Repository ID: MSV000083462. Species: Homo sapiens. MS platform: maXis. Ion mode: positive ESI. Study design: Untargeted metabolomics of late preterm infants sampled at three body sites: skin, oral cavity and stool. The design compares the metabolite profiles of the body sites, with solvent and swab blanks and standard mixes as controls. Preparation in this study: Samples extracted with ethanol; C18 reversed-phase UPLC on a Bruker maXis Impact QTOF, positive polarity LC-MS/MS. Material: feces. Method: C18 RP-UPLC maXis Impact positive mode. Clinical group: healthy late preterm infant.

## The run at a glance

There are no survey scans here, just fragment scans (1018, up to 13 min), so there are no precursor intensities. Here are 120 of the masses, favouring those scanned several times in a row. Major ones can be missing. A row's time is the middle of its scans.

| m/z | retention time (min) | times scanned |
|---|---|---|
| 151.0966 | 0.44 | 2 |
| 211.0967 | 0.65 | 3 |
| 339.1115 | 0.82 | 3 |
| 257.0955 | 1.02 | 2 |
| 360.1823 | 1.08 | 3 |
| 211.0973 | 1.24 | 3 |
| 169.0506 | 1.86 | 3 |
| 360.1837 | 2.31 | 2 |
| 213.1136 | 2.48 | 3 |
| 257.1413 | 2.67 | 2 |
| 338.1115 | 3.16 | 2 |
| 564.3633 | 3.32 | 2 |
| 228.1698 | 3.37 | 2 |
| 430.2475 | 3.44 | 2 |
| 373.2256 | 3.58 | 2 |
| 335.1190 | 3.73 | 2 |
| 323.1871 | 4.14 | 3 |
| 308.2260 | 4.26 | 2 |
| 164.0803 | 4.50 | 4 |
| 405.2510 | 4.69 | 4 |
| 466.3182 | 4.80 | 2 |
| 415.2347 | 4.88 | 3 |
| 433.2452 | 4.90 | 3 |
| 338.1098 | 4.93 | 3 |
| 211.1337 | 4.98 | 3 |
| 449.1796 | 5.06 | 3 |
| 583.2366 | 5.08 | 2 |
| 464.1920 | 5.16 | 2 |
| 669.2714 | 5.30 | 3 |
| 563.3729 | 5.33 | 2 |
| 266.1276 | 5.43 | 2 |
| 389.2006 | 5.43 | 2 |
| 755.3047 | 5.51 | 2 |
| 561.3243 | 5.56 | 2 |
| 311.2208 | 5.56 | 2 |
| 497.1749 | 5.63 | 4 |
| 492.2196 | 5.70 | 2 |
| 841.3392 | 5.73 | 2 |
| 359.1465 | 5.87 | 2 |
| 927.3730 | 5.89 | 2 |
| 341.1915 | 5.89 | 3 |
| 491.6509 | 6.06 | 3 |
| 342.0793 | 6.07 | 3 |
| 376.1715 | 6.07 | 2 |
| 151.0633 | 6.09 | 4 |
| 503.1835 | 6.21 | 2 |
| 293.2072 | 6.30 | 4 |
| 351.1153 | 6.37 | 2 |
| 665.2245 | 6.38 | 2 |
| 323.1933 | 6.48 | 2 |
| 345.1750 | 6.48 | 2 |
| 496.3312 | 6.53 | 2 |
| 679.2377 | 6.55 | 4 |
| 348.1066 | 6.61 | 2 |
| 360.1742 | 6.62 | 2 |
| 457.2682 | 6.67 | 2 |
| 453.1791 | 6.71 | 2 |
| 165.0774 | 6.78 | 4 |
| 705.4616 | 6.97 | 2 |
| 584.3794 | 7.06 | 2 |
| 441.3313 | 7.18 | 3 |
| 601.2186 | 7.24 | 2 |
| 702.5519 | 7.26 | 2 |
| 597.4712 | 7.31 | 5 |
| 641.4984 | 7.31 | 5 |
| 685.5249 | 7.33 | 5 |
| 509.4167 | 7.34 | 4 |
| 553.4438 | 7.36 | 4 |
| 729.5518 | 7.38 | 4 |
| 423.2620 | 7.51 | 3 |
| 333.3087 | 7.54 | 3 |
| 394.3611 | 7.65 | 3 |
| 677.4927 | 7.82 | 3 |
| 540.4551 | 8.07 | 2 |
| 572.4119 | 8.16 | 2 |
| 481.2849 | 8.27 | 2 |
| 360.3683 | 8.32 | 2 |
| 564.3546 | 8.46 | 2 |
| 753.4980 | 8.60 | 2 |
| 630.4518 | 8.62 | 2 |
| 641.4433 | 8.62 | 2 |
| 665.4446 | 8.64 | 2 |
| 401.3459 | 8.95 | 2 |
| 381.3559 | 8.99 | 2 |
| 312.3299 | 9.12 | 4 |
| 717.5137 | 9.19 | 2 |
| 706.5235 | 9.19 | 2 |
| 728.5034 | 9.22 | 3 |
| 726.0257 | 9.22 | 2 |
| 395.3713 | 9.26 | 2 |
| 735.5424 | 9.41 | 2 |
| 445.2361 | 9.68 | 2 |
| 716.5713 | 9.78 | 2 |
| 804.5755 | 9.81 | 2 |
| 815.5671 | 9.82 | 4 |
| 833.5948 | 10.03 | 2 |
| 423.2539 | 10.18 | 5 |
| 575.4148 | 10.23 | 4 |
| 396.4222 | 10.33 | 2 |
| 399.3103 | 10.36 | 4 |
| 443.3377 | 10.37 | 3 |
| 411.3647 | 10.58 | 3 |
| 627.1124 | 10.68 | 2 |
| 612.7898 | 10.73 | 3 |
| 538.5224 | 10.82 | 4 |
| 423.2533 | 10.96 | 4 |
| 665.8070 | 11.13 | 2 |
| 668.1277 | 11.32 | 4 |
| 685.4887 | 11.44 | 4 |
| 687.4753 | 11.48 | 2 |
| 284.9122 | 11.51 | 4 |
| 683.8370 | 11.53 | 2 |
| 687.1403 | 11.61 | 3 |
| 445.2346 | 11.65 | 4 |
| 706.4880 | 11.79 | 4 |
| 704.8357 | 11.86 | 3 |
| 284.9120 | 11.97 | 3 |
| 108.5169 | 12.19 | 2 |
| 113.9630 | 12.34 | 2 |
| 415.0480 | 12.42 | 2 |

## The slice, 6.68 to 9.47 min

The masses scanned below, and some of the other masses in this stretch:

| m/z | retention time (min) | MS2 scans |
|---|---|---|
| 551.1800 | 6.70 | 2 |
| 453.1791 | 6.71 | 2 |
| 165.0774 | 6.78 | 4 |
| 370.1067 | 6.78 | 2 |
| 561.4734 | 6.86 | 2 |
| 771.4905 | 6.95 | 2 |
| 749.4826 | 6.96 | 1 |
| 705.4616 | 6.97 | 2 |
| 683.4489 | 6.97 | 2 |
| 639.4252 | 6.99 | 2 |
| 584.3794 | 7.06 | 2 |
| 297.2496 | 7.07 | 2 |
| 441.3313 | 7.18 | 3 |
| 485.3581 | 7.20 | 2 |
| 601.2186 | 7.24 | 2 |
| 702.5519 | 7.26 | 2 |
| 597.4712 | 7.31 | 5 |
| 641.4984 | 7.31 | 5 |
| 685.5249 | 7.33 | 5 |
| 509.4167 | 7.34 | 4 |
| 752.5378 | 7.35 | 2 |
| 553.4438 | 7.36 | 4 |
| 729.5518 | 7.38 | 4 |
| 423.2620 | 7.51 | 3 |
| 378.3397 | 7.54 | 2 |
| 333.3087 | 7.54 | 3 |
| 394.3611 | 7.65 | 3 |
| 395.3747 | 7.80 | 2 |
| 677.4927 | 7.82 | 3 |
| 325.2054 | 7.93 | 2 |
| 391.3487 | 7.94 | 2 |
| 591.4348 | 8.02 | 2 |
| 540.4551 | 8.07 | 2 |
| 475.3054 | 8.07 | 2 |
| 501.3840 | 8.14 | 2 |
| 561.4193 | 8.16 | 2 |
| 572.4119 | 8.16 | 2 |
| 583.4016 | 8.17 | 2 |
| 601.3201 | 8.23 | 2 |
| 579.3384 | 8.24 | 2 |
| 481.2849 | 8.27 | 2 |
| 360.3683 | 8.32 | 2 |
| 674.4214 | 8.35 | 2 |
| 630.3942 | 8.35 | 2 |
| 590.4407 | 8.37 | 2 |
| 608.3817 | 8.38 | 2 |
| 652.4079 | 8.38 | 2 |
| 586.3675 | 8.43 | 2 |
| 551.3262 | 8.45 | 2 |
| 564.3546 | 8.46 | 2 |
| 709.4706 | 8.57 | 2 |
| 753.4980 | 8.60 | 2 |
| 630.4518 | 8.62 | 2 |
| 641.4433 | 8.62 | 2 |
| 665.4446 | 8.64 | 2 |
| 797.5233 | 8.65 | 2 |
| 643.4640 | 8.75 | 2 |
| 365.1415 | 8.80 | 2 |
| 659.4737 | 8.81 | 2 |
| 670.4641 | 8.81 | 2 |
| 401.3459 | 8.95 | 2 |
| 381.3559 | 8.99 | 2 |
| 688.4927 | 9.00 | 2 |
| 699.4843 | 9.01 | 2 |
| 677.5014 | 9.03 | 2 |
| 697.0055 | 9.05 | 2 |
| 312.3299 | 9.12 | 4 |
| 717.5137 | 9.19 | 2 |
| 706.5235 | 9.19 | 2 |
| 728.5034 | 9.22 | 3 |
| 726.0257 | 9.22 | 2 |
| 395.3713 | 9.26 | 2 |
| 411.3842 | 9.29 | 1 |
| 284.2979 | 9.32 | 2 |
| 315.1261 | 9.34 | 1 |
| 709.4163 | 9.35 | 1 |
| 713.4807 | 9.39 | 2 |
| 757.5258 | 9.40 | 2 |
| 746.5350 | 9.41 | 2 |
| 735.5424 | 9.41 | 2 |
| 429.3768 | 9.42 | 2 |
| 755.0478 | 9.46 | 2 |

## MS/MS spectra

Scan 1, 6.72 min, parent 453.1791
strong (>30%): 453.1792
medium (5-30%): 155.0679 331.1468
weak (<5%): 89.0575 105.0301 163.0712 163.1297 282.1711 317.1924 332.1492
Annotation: Not annotated.

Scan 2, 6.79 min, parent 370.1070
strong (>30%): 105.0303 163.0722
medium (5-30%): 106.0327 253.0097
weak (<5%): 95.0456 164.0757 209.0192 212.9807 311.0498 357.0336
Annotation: Ion formula probably C18H21KNO5+. This ion alone may not settle the call.

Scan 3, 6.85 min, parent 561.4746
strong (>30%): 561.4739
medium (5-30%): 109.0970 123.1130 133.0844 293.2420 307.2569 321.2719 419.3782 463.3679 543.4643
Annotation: Losses from the precursor: H2O to 543.4643.

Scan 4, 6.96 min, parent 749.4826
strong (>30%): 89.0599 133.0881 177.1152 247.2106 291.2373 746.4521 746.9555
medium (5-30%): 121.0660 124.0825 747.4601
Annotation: By mass alone: 121.0660 C8H9O+, 89.0599 C4H9O2+. Possible markers: 89.0599 (polyethylene glycol unit).

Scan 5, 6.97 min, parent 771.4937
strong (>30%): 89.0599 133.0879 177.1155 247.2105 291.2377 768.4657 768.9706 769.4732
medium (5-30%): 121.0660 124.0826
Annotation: By mass alone: 121.0660 C8H9O+, 89.0599 C4H9O2+. Possible markers: 89.0599 (polyethylene glycol unit).

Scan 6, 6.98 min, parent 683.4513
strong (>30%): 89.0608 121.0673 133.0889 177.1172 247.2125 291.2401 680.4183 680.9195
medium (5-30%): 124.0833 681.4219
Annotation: By mass alone: 89.0608 C4H9O2+. Possible markers: 89.0608 (polyethylene glycol unit).

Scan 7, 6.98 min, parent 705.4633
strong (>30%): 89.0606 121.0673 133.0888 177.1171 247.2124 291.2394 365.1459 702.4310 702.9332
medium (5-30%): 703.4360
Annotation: By mass alone: 89.0606 C4H9O2+. Possible markers: 89.0606 (polyethylene glycol unit).

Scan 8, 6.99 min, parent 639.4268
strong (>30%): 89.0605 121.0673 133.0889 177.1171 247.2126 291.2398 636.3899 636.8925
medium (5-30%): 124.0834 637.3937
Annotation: By mass alone: 89.0605 C4H9O2+. Possible markers: 89.0605 (polyethylene glycol unit).

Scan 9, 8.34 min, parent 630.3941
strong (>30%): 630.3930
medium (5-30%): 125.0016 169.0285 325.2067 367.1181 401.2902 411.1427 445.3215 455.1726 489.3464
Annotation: No annotation.

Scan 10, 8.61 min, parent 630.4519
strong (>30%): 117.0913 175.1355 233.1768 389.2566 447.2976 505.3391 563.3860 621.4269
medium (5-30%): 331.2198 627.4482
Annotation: Not annotated.

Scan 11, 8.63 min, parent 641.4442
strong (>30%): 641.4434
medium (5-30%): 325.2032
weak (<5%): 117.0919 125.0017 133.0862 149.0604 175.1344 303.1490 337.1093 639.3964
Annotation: Ion formula probably C39H61O7+. This spectrum alone may not be enough to confirm it. Estimated probability 0.51.
Peaks:
- 641.4434 = precursor
- 337.1093 = C20H17O5+
- 325.2032 = C18H29O5+
- 175.1344 = C9H19O3+
- 149.0604 = C9H9O2+
- 117.0919 = C6H13O2+

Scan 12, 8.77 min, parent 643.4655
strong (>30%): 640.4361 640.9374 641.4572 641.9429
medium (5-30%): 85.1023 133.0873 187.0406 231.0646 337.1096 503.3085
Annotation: By mass alone: 133.0873 C6H13O3+, 85.1023 C6H13+. Possible markers: 133.0873 (polyethylene glycol unit).

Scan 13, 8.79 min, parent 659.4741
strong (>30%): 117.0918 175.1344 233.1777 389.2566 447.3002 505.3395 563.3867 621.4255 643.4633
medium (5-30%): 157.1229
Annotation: Unassigned.

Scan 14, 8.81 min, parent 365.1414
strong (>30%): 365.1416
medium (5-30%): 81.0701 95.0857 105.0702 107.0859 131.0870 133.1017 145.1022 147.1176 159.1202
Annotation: Ion formula probably C22H21O5+. Estimated probability 0.64.
Peaks:
- 365.1416 = precursor
- 147.1176 = C11H15+
- 145.1022 = C11H13+
- 133.1017 = C10H13+
- 131.0870 = C10H11+
- 107.0859 = C8H11+
- 105.0702 = C8H9+
- 95.0857 = C7H11+
- 81.0701 = C6H9+

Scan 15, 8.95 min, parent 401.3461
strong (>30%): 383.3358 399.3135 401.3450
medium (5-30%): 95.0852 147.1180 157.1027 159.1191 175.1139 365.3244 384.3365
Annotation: Likely formula C27H44O2 ([M+H]+, ion C27H45O2+). Estimated probability 0.80. Class: Steroids and steroid derivatives. This scan alone may not settle the call.
Peaks:
- 401.3450 = precursor
- 365.3244 = C27H41+ (loss of 2 H2O)
- 175.1139 = C12H15O+
- 157.1027 = C12H13+
- 147.1180 = C11H15+
- 95.0852 = C7H11+

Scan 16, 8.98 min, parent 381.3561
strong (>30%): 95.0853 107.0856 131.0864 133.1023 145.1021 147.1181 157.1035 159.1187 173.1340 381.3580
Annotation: By mass alone: 173.1340 C13H17+, 159.1187 C12H15+, 147.1181 C11H15+, 145.1021 C11H13+, 133.1023 C10H13+, 131.0864 C10H11+, 107.0856 C8H11+. Candidate ion formulas, none certain: C28H45+, score 0.43.

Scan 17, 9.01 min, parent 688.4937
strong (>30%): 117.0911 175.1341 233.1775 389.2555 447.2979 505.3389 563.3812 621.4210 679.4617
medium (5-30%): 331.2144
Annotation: No confident match or formula.

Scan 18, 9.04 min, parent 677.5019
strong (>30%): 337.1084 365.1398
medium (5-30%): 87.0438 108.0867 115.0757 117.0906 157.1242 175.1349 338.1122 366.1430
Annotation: By mass alone: 157.1242 C9H17O2+, 87.0438 C4H7O2+. Candidate ion formulas, none certain: C38H70NaO8+, score 0.17.

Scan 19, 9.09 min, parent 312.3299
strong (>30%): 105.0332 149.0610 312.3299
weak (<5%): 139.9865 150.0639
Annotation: The ion is C20H42NO+. This scan alone may not settle the call. Much of the strong signal is not assigned to this ion.

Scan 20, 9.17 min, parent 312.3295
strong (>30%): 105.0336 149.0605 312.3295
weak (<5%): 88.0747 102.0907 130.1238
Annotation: The ion is C20H42NO+. This scan alone may not settle the call.

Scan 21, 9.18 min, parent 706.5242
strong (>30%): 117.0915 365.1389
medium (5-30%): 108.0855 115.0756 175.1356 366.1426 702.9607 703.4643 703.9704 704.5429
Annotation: Ion formula probably C41H73NO6P+. This ion alone may not settle the call.

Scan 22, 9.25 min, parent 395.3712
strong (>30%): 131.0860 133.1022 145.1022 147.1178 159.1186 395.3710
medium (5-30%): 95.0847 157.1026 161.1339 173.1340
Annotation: Ion formula probably C29H47+. Estimated probability 0.88. Class: Steroids and steroid derivatives.
Candidates, with the chance of each:
- Ikshusterol, CCC(CCC(C)C1CCC2C3C(O)C=C4CC(O)CCC4(C)C3CCC12C)C(C)C as [M+H-2H2O]+: 0.19
- Stigmast-4-ene-3,6-diol, CCC(CCC(C)C1CCC2C3CC(O)C4=CC(O)CCC4(C)C3CCC12C)C(C)C as [M+H-2H2O]+: 0.04
- CCC(CCC(C)C1CCC2C3C=CC4=CC=CCC4(C)C3CCC12C)C(C)C as [M+H]+: 0.04
- none of these: 0.73
Peaks:
- 395.3710 = precursor
- 173.1340 = C13H17+
- 161.1339 = C12H17+
- 159.1186 = C12H15+
- 157.1026 = C12H13+
- 147.1178 = C11H15+
- 145.1022 = C11H13+
- 133.1022 = C10H13+
- 131.0860 = C10H11+

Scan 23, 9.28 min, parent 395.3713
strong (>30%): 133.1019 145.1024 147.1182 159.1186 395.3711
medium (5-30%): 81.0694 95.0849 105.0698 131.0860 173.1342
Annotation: Likely formula C29H50O2 ([M+H-2H2O]+, ion C29H47+). Estimated probability 0.90. Class: Steroids and steroid derivatives.
Peaks:
- 395.3711 = precursor
- 173.1342 = C13H17+
- 159.1186 = C12H15+
- 147.1182 = C11H15+
- 145.1024 = C11H13+
- 133.1019 = C10H13+
- 131.0860 = C10H11+
- 105.0698 = C8H9+
- 95.0849 = C7H11+
- 81.0694 = C6H9+

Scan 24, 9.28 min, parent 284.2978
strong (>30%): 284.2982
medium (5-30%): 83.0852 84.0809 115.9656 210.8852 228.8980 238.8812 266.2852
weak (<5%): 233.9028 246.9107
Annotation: Likely formula C18H37NO ([M+H]+, ion C18H38NO+).

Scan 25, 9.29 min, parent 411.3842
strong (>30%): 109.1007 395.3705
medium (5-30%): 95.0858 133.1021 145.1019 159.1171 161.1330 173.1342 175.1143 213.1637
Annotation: Likely formula C26H50O3 ([M+H]+, ion C26H51O3+). This scan alone may not settle the call. Estimated probability 0.85.
Peaks:
- 173.1342 = C13H17+
- 161.1330 = C12H17+
- 159.1171 = C12H15+
- 145.1019 = C11H13+
- 133.1021 = C10H13+
- 109.1007 = C8H13+
- 95.0858 = C7H11+

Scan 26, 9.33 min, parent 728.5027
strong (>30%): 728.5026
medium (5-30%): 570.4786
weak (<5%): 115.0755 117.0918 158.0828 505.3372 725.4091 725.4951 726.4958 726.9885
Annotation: By mass alone: 158.0828 C7H12NO3+.

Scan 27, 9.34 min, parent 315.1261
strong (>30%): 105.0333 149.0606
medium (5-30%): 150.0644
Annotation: Likely Diethylene glycol dibenzoate, O=C(OCCOCCOC(=O)c1ccccc1)c1ccccc1 or a close isomer (C18H18O5, [M+H]+). Estimated probability 0.89.
Candidates for C18H18O5 [M+H]+, with the chance of each:
- Diethylene glycol dibenzoate, O=C(OCCOCCOC(=O)c1ccccc1)c1ccccc1: 0.42
- none of these: 0.58
Peaks:
- 149.0606 = C9H9O2+ (loss of C9H10O3)
- 105.0333 = C7H5O+

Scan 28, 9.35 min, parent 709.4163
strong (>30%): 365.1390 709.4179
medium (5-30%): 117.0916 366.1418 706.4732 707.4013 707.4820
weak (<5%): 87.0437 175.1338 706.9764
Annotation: Candidate ion formulas, none certain: C45H57O7+, score 0.11.

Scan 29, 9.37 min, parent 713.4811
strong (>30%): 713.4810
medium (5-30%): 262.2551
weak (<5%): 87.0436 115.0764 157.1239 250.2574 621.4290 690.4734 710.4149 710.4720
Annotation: By mass alone: 157.1239 C9H17O2+, 87.0436 C4H7O2+.

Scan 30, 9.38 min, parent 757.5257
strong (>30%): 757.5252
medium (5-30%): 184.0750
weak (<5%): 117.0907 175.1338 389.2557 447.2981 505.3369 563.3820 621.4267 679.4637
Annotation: Ion formula probably C42H75N2NaO6P+. This ion alone may not settle the call. Estimated probability 0.74.
Peaks:
- 757.5252 = precursor
- 505.3369 = C23H51N2NaO6P+
- 175.1338 = C9H19O3+
- 117.0907 = C6H13O2+

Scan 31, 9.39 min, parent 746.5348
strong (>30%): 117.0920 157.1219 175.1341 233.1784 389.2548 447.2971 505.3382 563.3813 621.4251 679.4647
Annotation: No annotation.

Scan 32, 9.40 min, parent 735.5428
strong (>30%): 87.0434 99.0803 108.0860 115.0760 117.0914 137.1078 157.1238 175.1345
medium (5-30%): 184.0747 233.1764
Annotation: Ion formula probably C42H76N2O6P+. This scan alone may not settle the call. Estimated probability 0.60.
Peaks:
- 184.0747 = C5H15NO4P+
- 175.1345 = C9H19O3+
- 157.1238 = C9H17O2+
- 137.1078 = C8H13N2+
- 117.0914 = C6H13O2+
- 115.0760 = C6H11O2+
- 99.0803 = C6H11O+
- 87.0434 = C4H7O2+

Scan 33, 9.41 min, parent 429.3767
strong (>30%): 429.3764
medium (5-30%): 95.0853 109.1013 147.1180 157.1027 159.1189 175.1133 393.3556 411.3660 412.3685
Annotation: [M+H]+ of C29H48O2; a weak lead is CCC(CCC(C)C1CCC2C3C(=O)C=C4CC(O)CCC4(C)C3CCC12C)C(C)C or something close to it. Estimated probability 0.51. Class: Steroids and steroid derivatives.
Candidates for C29H48O2 [M+H]+, with the chance of each:
- CCC(CCC(C)C1CCC2C3C(=O)C=C4CC(O)CCC4(C)C3CCC12C)C(C)C: 0.24
- 6alpha-hydroxystigmast-4-en-3-one, CCC(CCC(C)C1CCC2C3CC(O)C4=CC(=O)CCC4(C)C3CCC12C)C(C)C: 0.10
- CCC(CCC(C)C1CCC2C3C(C=O)=C4CC(O)CCC4(C)C3CCC12C)C(C)C: 0.05
- none of these: 0.61
Peaks:
- 429.3764 = precursor
- 411.3660 = C29H47O+ (loss of H2O)
- 393.3556 = C29H45+ (loss of 2 H2O)
- 175.1133 = C12H15O+
- 159.1189 = C12H15+
- 157.1027 = C12H13+
- 147.1180 = C11H15+
- 109.1013 = C8H13+
- 95.0853 = C7H11+

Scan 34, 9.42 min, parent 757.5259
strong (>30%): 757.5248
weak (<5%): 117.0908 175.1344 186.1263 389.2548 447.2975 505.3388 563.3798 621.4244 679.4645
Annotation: Ion formula probably C42H75N2NaO6P+. This ion alone may not settle the call. Estimated probability 0.77.
Peaks:
- 757.5248 = precursor
- 563.3798 = C32H54NO5P+•
- 505.3388 = C23H51N2NaO6P+
- 389.2548 = C17H39N2NaO4P+
- 186.1263 = C11H17NNa+
- 175.1344 = C9H19O3+
- 117.0908 = C6H13O2+

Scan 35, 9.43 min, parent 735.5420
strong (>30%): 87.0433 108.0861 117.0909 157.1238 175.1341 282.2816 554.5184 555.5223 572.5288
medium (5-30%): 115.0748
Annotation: By mass alone: 157.1238 C9H17O2+, 87.0433 C4H7O2+.

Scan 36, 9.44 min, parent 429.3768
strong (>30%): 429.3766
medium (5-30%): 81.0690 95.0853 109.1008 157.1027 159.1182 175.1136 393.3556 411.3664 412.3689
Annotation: [M+H]+ of C29H48O2; a weak lead is CCC(CCC(C)C1CCC2C3C(=O)C=C4CC(O)CCC4(C)C3CCC12C)C(C)C or something close to it. Estimated probability 0.51. Class: Steroids and steroid derivatives.
Candidates for C29H48O2 [M+H]+, with the chance of each:
- CCC(CCC(C)C1CCC2C3C(=O)C=C4CC(O)CCC4(C)C3CCC12C)C(C)C: 0.24
- 6alpha-hydroxystigmast-4-en-3-one, CCC(CCC(C)C1CCC2C3CC(O)C4=CC(=O)CCC4(C)C3CCC12C)C(C)C: 0.10
- CCC(CCC(C)C1CCC2C3C(C=O)=C4CC(O)CCC4(C)C3CCC12C)C(C)C: 0.05
- none of these: 0.61
Peaks:
- 429.3766 = precursor
- 411.3664 = C29H47O+ (loss of H2O)
- 393.3556 = C29H45+ (loss of 2 H2O)
- 175.1136 = C12H15O+
- 159.1182 = C12H15+
- 157.1027 = C12H13+
- 109.1008 = C8H13+
- 95.0853 = C7H11+

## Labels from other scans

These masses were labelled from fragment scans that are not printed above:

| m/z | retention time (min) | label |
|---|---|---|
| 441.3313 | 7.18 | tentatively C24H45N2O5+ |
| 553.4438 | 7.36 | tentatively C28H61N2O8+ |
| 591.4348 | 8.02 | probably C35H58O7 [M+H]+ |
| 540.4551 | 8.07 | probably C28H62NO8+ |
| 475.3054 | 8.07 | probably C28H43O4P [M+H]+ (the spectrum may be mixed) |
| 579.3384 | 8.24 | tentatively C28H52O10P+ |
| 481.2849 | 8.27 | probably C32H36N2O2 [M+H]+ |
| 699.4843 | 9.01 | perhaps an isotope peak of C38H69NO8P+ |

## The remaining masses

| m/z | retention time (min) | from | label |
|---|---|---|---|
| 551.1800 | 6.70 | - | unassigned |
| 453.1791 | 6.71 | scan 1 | unassigned |
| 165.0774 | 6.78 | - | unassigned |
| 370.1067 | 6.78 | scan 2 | tentatively C18H21KNO5+ |
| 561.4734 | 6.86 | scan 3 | unassigned |
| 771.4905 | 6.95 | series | likely a PEG-type polymer or detergent, in a series 44.026 Da apart in neutral mass |
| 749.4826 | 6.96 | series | likely a PEG-type polymer or detergent, in a series 44.026 Da apart in neutral mass |
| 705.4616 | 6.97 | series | likely a PEG-type polymer or detergent, in a series 44.026 Da apart in neutral mass |
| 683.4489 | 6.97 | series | likely a PEG-type polymer or detergent, in a series 44.026 Da apart in neutral mass |
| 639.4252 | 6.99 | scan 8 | unassigned |
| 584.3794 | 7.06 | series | likely a PEG-type polymer or detergent, in a series 44.026 Da apart in neutral mass |
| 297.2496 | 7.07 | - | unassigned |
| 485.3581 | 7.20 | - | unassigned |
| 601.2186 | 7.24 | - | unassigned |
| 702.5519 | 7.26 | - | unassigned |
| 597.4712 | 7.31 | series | likely a PEG-type polymer or detergent, in a series 44.026 Da apart in neutral mass |
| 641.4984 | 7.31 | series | likely a PEG-type polymer or detergent, in a series 44.026 Da apart in neutral mass |
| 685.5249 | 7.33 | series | likely a PEG-type polymer or detergent, in a series 44.026 Da apart in neutral mass |
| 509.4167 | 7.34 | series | likely a PEG-type polymer or detergent, in a series 44.026 Da apart in neutral mass |
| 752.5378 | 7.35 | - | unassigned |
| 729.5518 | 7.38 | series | likely a PEG-type polymer or detergent, in a series 44.026 Da apart in neutral mass |
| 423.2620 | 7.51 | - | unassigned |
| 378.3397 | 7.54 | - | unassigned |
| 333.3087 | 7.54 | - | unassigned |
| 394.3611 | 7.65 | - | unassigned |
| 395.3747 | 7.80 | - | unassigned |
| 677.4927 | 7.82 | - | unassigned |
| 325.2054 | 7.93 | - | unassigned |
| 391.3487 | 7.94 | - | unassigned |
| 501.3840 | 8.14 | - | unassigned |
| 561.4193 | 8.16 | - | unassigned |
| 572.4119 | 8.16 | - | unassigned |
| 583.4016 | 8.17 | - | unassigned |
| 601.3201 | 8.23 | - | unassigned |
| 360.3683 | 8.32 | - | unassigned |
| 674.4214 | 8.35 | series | likely a PEG-type polymer or detergent, in a series 44.026 Da apart in neutral mass |
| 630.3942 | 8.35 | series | likely a PEG-type polymer or detergent, in a series 44.026 Da apart in neutral mass |
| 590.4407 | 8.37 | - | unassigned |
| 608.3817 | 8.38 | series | likely a PEG-type polymer or detergent, in a series 44.026 Da apart in neutral mass |
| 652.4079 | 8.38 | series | likely a PEG-type polymer or detergent, in a series 44.026 Da apart in neutral mass |
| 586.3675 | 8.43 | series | likely a PEG-type polymer or detergent, in a series 44.026 Da apart in neutral mass |
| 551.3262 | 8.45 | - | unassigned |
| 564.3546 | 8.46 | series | likely a PEG-type polymer or detergent, in a series 44.026 Da apart in neutral mass |
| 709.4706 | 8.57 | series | likely a PEG-type polymer or detergent, in a series 44.026 Da apart in neutral mass |
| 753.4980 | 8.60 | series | likely a PEG-type polymer or detergent, in a series 44.026 Da apart in neutral mass |
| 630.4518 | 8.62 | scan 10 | unassigned |
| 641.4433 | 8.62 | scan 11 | tentatively C39H61O7+ |
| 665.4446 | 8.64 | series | likely a PEG-type polymer or detergent, in a series 44.026 Da apart in neutral mass |
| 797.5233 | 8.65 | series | likely a PEG-type polymer or detergent, in a series 44.026 Da apart in neutral mass |
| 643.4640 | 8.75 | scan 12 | unassigned |
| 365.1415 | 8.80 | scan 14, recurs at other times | tentatively C22H21O5+ (perhaps background, or a peak's tail) |
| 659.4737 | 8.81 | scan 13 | unassigned |
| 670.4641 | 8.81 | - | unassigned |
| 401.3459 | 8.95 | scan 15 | probably C27H44O2 [M+H]+ |
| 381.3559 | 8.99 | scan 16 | unassigned |
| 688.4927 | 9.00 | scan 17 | unassigned |
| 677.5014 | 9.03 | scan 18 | unassigned |
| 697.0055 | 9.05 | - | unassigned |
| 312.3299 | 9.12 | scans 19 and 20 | probably C20H42NO+ (the spectrum may be mixed) |
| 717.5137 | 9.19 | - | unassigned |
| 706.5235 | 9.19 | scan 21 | tentatively C41H73NO6P+ |
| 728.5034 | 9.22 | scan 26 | unassigned |
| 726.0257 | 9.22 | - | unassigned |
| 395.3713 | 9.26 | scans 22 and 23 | probably C29H50O2 [M+H-2H2O]+ |
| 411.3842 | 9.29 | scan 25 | probably C26H50O3 [M+H]+ |
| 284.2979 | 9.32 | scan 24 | probably C18H37NO [M+H]+ |
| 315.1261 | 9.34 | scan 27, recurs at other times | likely Diethylene glycol dibenzoate or an isomer, C18H18O5 [M+H]+, usually a lab contaminant (perhaps background, or a peak's tail) |
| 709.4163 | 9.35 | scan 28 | unassigned |
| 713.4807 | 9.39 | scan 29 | unassigned |
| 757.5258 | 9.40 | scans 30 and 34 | tentatively C42H75N2NaO6P+ |
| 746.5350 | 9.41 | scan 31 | unassigned |
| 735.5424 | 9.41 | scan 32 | tentatively C42H76N2O6P+ |
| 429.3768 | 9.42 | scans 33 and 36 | tentatively CCC(CCC(C)C1CCC2C3C(=O)C=C4CC(O)CCC4(C)C3CCC12C)C(C)C or an isomer, C29H48O2 [M+H]+ |
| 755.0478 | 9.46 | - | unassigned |